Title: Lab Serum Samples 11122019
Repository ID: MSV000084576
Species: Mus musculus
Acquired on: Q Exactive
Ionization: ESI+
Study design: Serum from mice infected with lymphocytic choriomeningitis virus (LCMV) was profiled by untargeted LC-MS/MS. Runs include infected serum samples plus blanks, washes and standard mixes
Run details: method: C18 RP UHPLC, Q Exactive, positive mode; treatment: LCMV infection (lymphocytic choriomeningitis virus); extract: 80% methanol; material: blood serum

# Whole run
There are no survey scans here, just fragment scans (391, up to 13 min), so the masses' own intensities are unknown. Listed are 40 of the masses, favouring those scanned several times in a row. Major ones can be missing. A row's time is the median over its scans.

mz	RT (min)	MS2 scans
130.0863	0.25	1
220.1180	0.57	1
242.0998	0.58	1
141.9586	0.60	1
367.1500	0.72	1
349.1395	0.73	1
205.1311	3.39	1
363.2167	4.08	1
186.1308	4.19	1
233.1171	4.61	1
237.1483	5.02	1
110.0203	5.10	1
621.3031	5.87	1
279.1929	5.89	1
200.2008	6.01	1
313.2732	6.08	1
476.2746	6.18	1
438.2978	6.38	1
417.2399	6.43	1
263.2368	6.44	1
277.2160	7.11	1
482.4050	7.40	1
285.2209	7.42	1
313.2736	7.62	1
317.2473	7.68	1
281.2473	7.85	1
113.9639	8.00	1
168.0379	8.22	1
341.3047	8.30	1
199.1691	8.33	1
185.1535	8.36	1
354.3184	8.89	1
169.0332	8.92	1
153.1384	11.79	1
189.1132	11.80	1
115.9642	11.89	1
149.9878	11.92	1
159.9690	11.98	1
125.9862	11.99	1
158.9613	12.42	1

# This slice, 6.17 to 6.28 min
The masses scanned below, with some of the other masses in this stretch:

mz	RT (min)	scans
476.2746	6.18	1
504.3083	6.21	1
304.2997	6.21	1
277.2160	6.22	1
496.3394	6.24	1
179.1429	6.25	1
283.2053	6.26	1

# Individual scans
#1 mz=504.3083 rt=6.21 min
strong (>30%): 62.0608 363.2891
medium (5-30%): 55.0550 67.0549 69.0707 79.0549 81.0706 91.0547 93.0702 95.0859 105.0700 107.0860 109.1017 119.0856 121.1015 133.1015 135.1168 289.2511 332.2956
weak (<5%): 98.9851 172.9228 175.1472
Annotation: Fragments are those of a lysophosphatidylethanolamine. Mass fits LPE 20:3, C25H46NO7P, as [M+H]+.
Peak assignments:
55.0550: C4H7+
62.0608: C2H8NO+
67.0549: C5H7+
69.0707: C5H9+
79.0549: C6H7+
81.0706: C6H9+
91.0547: C7H7+
93.0702: C7H9+
95.0859: C7H11+
98.9851: H4O4P+
105.0700: C8H9+
107.0860: C8H11+
109.1017: C8H13+
119.0856: C9H11+
121.1015: C9H13+
133.1015: C10H13+
135.1168: C10H15+
332.2956: C22H38NO+
363.2891: C23H39O3+

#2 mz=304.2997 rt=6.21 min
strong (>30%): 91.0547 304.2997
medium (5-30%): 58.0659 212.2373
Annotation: [M]+ of C21H38N: Benzododecinium, CCCCCCCCCCCC[N+](C)(C)Cc1ccccc1, or an isomer much like it. Estimated probability 0.97. Class: Benzene and substituted derivatives.
Peak assignments:
58.0659: C3H8N+
91.0547: C7H7+
212.2373: C14H30N+ loss of C7H8
304.2997: precursor

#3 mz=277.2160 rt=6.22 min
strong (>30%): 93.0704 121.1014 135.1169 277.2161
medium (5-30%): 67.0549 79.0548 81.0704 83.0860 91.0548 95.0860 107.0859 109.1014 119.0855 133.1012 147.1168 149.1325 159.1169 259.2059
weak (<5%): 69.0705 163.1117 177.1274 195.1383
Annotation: Ion formula C18H29O2+; adduct and structure open. Estimated probability 1.00.
Peak assignments:
67.0549: C5H7+
69.0705: C5H9+
79.0548: C6H7+
81.0704: C6H9+
83.0860: C6H11+
91.0548: C7H7+
93.0704: C7H9+
95.0860: C7H11+
107.0859: C8H11+
109.1014: C8H13+
119.0855: C9H11+
121.1014: C9H13+
133.1012: C10H13+
135.1169: C10H15+
147.1168: C11H15+
149.1325: C11H17+
159.1169: C12H15+
163.1117: C11H15O+
177.1274: C12H17O+
259.2059: C18H27O+ loss of H2O
277.2161: precursor

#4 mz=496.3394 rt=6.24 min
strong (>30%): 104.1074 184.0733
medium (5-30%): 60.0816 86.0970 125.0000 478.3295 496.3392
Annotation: lysophosphatidylcholine; LPC 16:0; C24H50NO7P; [M+H]+.
Peak assignments:
60.0816: C3H10N+
86.0970: C5H12N+
104.1074: C5H14NO+
125.0000: C2H6O4P+
184.0733: C5H15NO4P+
478.3295: C24H49NO6P+ loss of H2O
496.3392: precursor

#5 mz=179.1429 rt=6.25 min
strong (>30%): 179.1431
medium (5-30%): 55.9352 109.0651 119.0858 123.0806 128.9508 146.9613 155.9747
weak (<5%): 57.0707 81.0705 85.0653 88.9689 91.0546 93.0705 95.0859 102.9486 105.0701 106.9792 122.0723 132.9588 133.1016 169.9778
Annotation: Ion formula C12H19O+; adduct and structure open. Estimated probability 0.93.
Possible structures for C12H18O [M+H]+ (probability):
Amylmetacresol, CCCCCc1ccc(C)cc1O, p=12%
2-[(E)-hex-1-enyl]-3-methylcyclopent-2-en-1-one, CCCCC=CC1=C(C)CCC1=O, p=6%
2-hexyl-5-methylidenecyclopent-2-en-1-one, C=C1CC=C(CCCCCC)C1=O, p=5%
none of these, p=77%
Peak assignments:
57.0707: C4H9+
81.0705: C6H9+ loss of C6H10O
85.0653: C5H9O+ loss of C7H10
91.0546: C7H7+ loss of C5H12O
93.0705: C7H9+ loss of C5H10O
95.0859: C7H11+ loss of C5H8O
105.0701: C8H9+ loss of C4H10O
109.0651: C7H9O+ loss of C5H10
119.0858: C9H11+ loss of C3H8O
123.0806: C8H11O+ loss of C4H8
133.1016: C10H13+ loss of C2H6O
179.1431: precursor

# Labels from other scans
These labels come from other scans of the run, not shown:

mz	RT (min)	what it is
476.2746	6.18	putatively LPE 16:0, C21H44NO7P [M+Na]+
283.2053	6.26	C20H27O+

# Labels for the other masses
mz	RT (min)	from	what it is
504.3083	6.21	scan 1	LPE 20:3, C25H46NO7P [M+H]+
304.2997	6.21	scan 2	Benzododecinium or an isomer, C21H38N [M]+, usually a lab contaminant
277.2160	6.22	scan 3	C18H29O2+
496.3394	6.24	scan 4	LPC 16:0, C24H50NO7P [M+H]+
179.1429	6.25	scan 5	C12H19O+